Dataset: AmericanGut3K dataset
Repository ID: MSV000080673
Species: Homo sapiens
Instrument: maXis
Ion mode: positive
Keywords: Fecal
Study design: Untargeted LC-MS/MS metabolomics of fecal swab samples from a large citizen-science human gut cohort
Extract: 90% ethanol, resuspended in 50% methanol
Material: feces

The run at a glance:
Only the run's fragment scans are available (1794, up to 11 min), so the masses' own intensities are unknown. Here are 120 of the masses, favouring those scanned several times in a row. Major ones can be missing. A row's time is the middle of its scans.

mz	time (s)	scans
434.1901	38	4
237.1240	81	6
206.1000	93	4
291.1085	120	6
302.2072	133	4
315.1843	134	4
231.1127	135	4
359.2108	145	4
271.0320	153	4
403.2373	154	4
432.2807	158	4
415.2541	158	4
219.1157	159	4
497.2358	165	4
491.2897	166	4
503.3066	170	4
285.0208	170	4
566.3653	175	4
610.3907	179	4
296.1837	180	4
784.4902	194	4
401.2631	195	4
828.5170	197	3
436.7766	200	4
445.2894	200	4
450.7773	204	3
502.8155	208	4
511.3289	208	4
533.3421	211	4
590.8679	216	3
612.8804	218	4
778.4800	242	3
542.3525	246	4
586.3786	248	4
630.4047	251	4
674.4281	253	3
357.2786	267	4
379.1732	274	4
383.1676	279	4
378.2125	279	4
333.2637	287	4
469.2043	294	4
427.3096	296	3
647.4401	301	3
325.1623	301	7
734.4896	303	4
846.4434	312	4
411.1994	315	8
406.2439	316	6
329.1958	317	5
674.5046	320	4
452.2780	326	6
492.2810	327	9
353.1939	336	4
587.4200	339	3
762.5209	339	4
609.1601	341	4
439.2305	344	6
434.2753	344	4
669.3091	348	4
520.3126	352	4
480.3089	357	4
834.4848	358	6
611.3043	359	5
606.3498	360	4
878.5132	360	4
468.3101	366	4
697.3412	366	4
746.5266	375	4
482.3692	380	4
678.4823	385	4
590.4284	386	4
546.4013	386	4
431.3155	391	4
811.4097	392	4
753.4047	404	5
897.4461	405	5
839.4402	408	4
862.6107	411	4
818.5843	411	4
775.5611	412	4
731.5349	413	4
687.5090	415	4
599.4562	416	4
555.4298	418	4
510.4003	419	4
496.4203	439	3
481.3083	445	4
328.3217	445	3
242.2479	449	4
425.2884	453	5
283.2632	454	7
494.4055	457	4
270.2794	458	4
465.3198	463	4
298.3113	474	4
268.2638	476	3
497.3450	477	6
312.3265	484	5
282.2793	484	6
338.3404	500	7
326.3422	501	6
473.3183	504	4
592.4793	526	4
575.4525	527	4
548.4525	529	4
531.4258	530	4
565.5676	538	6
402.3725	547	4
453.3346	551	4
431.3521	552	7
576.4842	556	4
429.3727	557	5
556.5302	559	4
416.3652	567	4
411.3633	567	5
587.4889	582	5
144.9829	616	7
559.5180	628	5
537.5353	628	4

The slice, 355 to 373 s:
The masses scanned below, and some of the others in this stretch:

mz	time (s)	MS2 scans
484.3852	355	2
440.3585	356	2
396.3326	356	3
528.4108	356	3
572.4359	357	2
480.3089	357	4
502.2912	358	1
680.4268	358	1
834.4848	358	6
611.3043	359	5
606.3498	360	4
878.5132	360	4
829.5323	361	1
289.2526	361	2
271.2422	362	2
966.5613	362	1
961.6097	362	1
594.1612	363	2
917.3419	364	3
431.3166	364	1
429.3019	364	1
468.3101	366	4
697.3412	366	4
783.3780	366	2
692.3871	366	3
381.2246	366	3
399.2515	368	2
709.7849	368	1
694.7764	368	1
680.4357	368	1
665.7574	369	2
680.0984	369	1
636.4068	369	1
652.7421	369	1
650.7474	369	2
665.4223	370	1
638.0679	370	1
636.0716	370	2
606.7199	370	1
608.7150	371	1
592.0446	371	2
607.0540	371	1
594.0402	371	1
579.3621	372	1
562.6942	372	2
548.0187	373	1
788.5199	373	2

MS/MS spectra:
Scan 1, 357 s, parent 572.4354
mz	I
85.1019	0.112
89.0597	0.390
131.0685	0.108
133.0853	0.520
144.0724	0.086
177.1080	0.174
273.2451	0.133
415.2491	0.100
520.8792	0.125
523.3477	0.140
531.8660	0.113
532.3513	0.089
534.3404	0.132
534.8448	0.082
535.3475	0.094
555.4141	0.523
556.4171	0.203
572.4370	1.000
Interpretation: Best ion formula, uncertain: C28H62NO10+.

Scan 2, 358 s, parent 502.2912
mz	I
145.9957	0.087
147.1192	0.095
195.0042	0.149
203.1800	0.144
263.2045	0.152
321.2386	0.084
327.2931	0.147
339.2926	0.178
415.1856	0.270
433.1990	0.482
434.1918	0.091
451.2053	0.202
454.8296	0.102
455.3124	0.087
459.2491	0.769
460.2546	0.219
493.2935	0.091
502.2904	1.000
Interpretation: Best ion formula, uncertain: C23H46NNaO7P+.

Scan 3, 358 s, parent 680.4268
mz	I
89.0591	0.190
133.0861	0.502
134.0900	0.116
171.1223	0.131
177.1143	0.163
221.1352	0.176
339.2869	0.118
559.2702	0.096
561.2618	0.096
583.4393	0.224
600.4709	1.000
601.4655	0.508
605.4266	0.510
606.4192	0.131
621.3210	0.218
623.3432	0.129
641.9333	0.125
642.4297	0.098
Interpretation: Mass differences fit SO3 to 600.4709. Fragments with one fitting formula: 89.0591 C4H9O2+. Formula: undetermined. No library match.

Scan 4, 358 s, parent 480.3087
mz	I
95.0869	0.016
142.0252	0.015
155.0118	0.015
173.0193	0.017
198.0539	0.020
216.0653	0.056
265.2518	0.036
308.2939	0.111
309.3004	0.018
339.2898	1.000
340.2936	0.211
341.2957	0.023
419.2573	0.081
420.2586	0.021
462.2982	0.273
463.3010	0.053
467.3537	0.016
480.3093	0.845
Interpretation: Level 3: LPE 18:1 | C23H46NO7P | [M+H]+. The chain is known only by its carbons and double bonds.
Peak assignments:
480.3093 C23H47NO7P+ (precursor)
462.2982 C23H45NO6P+
419.2573 C21H40O6P+
339.2898 C21H39O3+
308.2939 C20H38NO+

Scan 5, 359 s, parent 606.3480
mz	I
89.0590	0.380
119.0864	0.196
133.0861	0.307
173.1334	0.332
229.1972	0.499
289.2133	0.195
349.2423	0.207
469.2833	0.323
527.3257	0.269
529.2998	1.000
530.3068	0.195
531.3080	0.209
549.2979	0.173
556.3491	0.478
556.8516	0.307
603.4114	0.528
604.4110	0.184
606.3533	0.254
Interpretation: Best ion formula, uncertain: C29H52NO12+. This scan alone may not settle the call.

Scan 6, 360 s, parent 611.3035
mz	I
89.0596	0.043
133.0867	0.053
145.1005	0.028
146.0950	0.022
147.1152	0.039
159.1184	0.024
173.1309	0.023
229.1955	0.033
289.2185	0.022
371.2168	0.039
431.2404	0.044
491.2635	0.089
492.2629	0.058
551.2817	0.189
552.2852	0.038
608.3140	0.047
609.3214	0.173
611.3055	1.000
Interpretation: C29H48NaO12+; most likely C29H48O12 as [M+Na]+. No structure assigned. This scan alone may not settle the call. (p = 0.79).
Peak assignments:
611.3055 C29H48NaO12+ (precursor)
551.2817 C27H44NaO10+
431.2404 C23H36NaO6+
371.2168 C21H32NaO4+
229.1955 C17H25+
145.1005 C11H13+
89.0596 C4H9O2+

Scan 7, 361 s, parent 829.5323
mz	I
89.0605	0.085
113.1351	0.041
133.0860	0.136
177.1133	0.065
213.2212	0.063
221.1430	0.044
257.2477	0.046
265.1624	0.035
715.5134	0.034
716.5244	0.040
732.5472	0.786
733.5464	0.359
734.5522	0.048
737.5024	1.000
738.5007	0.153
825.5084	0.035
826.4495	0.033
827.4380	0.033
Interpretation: Fragments with one fitting formula: 89.0605 C4H9O2+. Formula: undetermined. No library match.

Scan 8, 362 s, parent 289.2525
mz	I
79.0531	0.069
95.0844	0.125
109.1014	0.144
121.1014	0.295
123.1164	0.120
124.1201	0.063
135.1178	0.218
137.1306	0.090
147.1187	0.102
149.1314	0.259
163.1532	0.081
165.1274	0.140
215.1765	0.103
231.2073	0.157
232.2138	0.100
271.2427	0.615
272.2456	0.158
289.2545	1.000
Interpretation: Mass differences fit H2O to 271.2427. Candidate ion formulas, none certain: C20H33O+ 0.95. Under C20H33O+: assigned ions: 271.2427 C20H31+, 165.1274 C11H17O+, 149.1314 C11H17+, 123.1164 C9H15+, 121.1014 C9H13+, 109.1014 C8H13+, 95.0844 C7H11+, 79.0531 C6H7+. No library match.

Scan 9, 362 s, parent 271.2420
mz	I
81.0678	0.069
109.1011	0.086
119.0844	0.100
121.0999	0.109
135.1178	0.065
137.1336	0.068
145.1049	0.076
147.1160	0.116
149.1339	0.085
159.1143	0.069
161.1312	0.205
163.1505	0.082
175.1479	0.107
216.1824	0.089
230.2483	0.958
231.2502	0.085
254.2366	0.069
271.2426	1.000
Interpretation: Composition C20H31+; not identified further. This scan alone may not settle the call.

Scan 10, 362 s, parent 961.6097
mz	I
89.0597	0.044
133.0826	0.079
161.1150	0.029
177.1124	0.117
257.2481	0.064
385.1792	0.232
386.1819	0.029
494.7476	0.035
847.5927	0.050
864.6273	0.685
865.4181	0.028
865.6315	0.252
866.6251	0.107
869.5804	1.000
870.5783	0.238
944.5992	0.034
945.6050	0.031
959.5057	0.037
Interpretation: Best ion formula, uncertain: C46H93N2O14P2+. The selected precursor is its M+2 isotope peak. (p = 0.51)

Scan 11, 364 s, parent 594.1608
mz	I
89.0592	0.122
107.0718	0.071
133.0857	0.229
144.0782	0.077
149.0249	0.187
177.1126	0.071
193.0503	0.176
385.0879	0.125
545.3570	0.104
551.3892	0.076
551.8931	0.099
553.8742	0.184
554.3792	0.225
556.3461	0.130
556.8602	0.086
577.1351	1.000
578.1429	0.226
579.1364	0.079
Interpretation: Mass differences fit NH3 to 577.1351. Fragments with one fitting formula: 89.0592 C4H9O2+. Candidate ion formulas, none certain: C30H28NO12+ 0.40. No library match.

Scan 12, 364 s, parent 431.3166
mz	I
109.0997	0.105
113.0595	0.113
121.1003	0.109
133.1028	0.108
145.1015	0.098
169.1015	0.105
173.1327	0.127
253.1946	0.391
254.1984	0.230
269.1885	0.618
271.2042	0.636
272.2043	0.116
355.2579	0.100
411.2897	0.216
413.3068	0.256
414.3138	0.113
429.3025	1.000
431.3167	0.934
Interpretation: C27H43O4+; most likely C27H42O4 as [M+H]+. No structure assigned. (p = 0.93). Class: Steroids and steroid derivatives.
Peak assignments:
431.3167 C27H43O4+ (precursor)
414.3138 C27H42O3+•
413.3068 C27H41O3+
271.2042 C19H27O+
269.1885 C19H25O+
253.1946 C19H25+
173.1327 C13H17+
169.1015 C13H13+
145.1015 C11H13+
121.1003 C9H13+
113.0595 C6H9O2+

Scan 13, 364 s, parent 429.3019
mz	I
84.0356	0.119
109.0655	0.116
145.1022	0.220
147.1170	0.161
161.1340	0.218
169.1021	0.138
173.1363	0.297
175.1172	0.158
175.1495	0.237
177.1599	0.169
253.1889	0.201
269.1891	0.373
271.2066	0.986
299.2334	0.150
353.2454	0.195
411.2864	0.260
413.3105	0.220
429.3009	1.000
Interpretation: Composition C27H41O4+; not identified further. This scan alone may not settle the call.

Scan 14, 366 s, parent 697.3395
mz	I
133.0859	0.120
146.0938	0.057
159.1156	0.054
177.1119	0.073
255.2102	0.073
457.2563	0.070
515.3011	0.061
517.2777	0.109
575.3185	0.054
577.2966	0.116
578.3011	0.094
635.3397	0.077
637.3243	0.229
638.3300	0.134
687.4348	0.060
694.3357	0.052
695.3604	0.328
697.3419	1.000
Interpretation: Best ion formula, uncertain: C33H54NaO14+. This scan alone may not settle the call. (p = 0.80).
Peak assignments:
697.3419 C33H54NaO14+ (precursor)
637.3243 C33H49O12+
635.3397 C32H52NaO11+
517.2777 C27H42NaO8+
515.3011 C30H43O7+
457.2563 C25H38NaO6+
255.2102 C19H27+
177.1119 C8H17O4+
159.1156 C12H15+

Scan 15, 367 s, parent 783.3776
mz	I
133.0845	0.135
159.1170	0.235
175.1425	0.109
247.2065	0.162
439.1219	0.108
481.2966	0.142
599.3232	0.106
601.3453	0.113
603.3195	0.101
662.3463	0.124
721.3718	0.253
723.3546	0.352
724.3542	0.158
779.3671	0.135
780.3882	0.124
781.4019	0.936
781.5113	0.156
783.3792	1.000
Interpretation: Mass differences fit C2H4O2 to 723.3546. Fragments with one fitting formula: 159.1170 C12H15+. Formula: undetermined. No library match.

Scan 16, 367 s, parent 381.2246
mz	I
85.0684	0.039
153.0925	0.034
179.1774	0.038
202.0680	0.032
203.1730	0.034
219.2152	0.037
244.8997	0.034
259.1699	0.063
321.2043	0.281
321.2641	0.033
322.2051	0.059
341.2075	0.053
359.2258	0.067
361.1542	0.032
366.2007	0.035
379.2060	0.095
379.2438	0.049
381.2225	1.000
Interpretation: Best ion formula, uncertain: C19H34NaO6+.

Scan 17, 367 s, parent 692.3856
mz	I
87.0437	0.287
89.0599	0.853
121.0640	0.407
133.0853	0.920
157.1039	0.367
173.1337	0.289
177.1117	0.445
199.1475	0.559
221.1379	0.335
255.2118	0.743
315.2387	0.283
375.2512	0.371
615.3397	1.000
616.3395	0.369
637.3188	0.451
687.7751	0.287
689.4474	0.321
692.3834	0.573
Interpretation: Best ion formula, uncertain: C33H58NO14+. (p = 0.65).
Peak assignments:
692.3834 C33H58NO14+ (precursor)
615.3397 C31H51O12+
375.2512 C23H35O4+
255.2118 C19H27+
221.1379 C10H21O5+
199.1475 C15H19+
177.1117 C8H17O4+
121.0640 C8H9O+
89.0599 C4H9O2+
87.0437 C4H7O2+

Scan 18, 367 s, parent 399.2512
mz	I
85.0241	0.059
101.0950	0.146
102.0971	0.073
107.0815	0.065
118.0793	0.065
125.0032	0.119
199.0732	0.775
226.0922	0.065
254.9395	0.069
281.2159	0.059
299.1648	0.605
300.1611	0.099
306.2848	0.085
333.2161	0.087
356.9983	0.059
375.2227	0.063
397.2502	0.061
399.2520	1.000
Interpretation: [M+H]+ of C18H39O7P; a weak lead is Tri(butoxyethyl)phosphate, CCCCOCCOP(=O)(OCCOCCCC)OCCOCCCC or something close to it. (p = 0.69). Class: Organic phosphoric acids and derivatives.
Peak assignments:
333.2161 C17H34O4P+
199.0732 C6H16O5P+
101.0950 C6H13O+
Chance of each structure for C18H39O7P [M+H]+:
Tri(butoxyethyl)phosphate, CCCCOCCOP(=O)(OCCOCCCC)OCCOCCCC (64%)
tris[1-(2-methylpropoxy)ethyl] phosphate, CC(C)COC(C)OP(=O)(OC(C)OCC(C)C)OC(C)OCC(C)C (6%)
none of these (30%)

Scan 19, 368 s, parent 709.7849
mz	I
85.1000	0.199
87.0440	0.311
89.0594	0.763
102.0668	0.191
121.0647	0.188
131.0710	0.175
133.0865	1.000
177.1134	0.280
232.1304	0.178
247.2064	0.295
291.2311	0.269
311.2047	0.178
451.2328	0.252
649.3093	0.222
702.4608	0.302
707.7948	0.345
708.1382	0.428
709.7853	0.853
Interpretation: Fragments with one fitting formula: 131.0710 C6H11O3+, 89.0594 C4H9O2+, 87.0440 C4H7O2+, 85.1000 C6H13+. Formula: undetermined. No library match.

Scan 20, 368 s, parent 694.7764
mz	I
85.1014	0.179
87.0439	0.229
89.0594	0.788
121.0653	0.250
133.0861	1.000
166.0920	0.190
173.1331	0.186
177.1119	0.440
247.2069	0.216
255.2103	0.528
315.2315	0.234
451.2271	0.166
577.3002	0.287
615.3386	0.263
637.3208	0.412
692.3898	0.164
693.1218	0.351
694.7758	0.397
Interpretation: Fragments with one fitting formula: 173.1331 C13H17+, 121.0653 C8H9O+, 89.0594 C4H9O2+, 87.0439 C4H7O2+, 85.1014 C6H13+. Formula: undetermined. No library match.

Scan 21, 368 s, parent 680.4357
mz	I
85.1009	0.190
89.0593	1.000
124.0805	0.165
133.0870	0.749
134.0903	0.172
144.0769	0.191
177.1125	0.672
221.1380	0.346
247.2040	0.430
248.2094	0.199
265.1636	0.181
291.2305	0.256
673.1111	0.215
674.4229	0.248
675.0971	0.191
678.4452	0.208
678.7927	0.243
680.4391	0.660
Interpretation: Fragments with one fitting formula: 89.0593 C4H9O2+, 85.1009 C6H13+. Formula: undetermined. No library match.

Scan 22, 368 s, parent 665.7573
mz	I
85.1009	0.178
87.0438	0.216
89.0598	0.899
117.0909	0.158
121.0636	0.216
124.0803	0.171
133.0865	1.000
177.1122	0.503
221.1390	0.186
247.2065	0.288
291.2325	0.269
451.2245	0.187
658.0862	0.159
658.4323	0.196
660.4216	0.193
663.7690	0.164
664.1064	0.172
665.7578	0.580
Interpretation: Fragments with one fitting formula: 89.0598 C4H9O2+, 87.0438 C4H7O2+, 85.1009 C6H13+. Formula: undetermined. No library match.

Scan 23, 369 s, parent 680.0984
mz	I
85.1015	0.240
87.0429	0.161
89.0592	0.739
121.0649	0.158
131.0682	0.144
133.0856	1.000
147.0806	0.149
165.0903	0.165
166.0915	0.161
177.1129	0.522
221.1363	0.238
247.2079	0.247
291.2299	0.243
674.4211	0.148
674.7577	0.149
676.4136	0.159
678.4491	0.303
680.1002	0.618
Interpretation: Fragments with one fitting formula: 121.0649 C8H9O+, 89.0592 C4H9O2+, 87.0429 C4H7O2+, 85.1015 C6H13+. Formula: undetermined. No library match.

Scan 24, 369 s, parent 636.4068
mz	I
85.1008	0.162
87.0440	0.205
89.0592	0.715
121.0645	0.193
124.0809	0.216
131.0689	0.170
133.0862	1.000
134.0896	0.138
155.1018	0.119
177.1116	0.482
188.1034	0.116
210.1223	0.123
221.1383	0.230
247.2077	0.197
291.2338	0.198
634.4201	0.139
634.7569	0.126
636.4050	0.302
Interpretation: Fragments with one fitting formula: 89.0592 C4H9O2+, 87.0440 C4H7O2+, 85.1008 C6H13+. Formula: undetermined. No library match.

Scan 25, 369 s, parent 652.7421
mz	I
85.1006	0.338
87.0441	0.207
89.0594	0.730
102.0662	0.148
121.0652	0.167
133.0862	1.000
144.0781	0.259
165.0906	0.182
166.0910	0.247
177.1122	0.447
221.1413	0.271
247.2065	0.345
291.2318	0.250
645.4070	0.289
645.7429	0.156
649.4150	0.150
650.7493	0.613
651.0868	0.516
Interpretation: Fragments with one fitting formula: 121.0652 C8H9O+, 89.0594 C4H9O2+, 87.0441 C4H7O2+, 85.1006 C6H13+. Formula: undetermined. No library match.

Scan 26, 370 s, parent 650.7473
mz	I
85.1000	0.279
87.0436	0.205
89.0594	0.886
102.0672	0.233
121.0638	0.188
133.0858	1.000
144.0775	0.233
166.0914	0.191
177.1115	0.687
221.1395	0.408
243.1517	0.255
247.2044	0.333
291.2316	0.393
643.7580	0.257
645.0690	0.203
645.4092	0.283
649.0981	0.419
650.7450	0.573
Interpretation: Fragments with one fitting formula: 89.0594 C4H9O2+, 87.0436 C4H7O2+, 85.1000 C6H13+. Formula: undetermined. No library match.

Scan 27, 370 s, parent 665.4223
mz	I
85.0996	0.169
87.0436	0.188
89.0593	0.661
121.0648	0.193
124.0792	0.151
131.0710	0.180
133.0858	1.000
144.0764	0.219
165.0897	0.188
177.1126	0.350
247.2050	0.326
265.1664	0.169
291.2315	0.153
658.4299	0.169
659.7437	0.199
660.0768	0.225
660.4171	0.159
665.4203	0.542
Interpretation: Fragments with one fitting formula: 131.0710 C6H11O3+, 121.0648 C8H9O+, 89.0593 C4H9O2+, 87.0436 C4H7O2+. Formula: undetermined. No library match.

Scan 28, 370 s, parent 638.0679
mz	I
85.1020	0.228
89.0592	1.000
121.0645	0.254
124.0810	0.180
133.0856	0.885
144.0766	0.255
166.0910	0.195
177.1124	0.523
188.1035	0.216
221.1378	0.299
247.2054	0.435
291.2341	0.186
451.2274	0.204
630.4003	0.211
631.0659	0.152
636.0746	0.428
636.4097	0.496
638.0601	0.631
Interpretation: Fragments with one fitting formula: 89.0592 C4H9O2+, 85.1020 C6H13+. Formula: undetermined. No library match.

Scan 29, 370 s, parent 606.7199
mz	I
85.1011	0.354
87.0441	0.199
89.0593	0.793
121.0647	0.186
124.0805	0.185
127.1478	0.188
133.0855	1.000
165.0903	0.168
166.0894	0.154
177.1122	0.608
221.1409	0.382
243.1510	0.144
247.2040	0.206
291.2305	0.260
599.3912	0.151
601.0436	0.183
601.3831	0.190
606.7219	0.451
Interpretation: Fragments with one fitting formula: 127.1478 C9H19+, 89.0593 C4H9O2+, 87.0441 C4H7O2+, 85.1011 C6H13+. Formula: undetermined. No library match.

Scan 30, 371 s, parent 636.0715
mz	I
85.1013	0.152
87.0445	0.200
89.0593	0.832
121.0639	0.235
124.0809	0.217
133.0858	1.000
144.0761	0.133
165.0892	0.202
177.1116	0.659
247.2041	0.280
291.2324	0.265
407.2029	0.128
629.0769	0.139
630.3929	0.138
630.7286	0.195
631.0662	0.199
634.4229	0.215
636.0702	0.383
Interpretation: Fragments with one fitting formula: 144.0761 C5H10N3O2+, 89.0593 C4H9O2+, 87.0445 C4H7O2+, 85.1013 C6H13+. Formula: undetermined. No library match.

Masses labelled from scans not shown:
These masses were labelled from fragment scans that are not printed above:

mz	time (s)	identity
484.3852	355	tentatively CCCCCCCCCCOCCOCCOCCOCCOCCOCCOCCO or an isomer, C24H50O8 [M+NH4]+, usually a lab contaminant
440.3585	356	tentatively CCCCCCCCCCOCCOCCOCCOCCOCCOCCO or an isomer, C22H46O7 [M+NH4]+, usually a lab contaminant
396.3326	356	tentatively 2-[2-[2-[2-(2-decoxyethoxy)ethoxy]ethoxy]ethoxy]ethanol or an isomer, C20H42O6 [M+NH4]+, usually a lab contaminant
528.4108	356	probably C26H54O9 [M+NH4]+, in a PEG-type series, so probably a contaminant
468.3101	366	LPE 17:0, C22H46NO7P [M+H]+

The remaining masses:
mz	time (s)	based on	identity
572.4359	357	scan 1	tentatively C28H62NO10+, in a PEG-type series, so probably a contaminant
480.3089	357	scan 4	LPE 18:1, C23H46NO7P [M+H]+
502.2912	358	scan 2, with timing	probably [M+Na]+ of the molecule that gives 480.3089 (LPE 18:1)
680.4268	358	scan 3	unknown
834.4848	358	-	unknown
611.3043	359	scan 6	probably C29H48O12 [M+Na]+
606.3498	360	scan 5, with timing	probably [M+NH4]+ of the molecule that gives 611.3043 (C29H48O12)
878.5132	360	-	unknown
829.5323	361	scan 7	unknown
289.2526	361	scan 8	unknown
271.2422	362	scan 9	probably C20H31+
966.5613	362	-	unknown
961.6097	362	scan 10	perhaps an isotope peak of C46H93N2O14P2+
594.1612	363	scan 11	unknown
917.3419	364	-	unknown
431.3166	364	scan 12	probably C27H42O4 [M+H]+
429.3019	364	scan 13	probably C27H41O4+
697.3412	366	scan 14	tentatively C33H54NaO14+
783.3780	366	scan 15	unknown
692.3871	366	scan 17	tentatively C33H58NO14+
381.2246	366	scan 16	tentatively C19H34NaO6+
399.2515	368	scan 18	tentatively Tri(butoxyethyl)phosphate or an isomer, C18H39O7P [M+H]+, usually a lab contaminant
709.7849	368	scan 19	unknown
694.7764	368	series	likely a PEG-type polymer or detergent, one of a series with steps of C2H4O
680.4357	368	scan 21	unknown
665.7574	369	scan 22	unknown
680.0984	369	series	likely a PEG-type polymer or detergent, one of a series with steps of C2H4O
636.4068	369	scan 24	unknown
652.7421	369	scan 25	unknown
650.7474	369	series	likely a PEG-type polymer or detergent, one of a series with steps of C2H4O
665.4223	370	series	likely a PEG-type polymer or detergent, one of a series with steps of C2H4O
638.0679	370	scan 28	unknown
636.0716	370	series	likely a PEG-type polymer or detergent, one of a series with steps of C2H4O
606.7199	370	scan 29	unknown
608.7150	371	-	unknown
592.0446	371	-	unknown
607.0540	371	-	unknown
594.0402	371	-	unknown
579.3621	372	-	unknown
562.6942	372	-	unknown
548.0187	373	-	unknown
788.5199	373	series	likely a PEG-type polymer or detergent, one of a series with steps of C2H4O

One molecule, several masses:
- At 357 s, 2 masses probably come from one molecule, LPE 18:1 (C23H46NO7P): 480.3089 [M+H]+ and 502.2912 [M+Na]+.
- At 359 s, 2 masses probably come from one molecule, C29H48O12: 611.3043 [M+Na]+ and 606.3498 [M+NH4]+.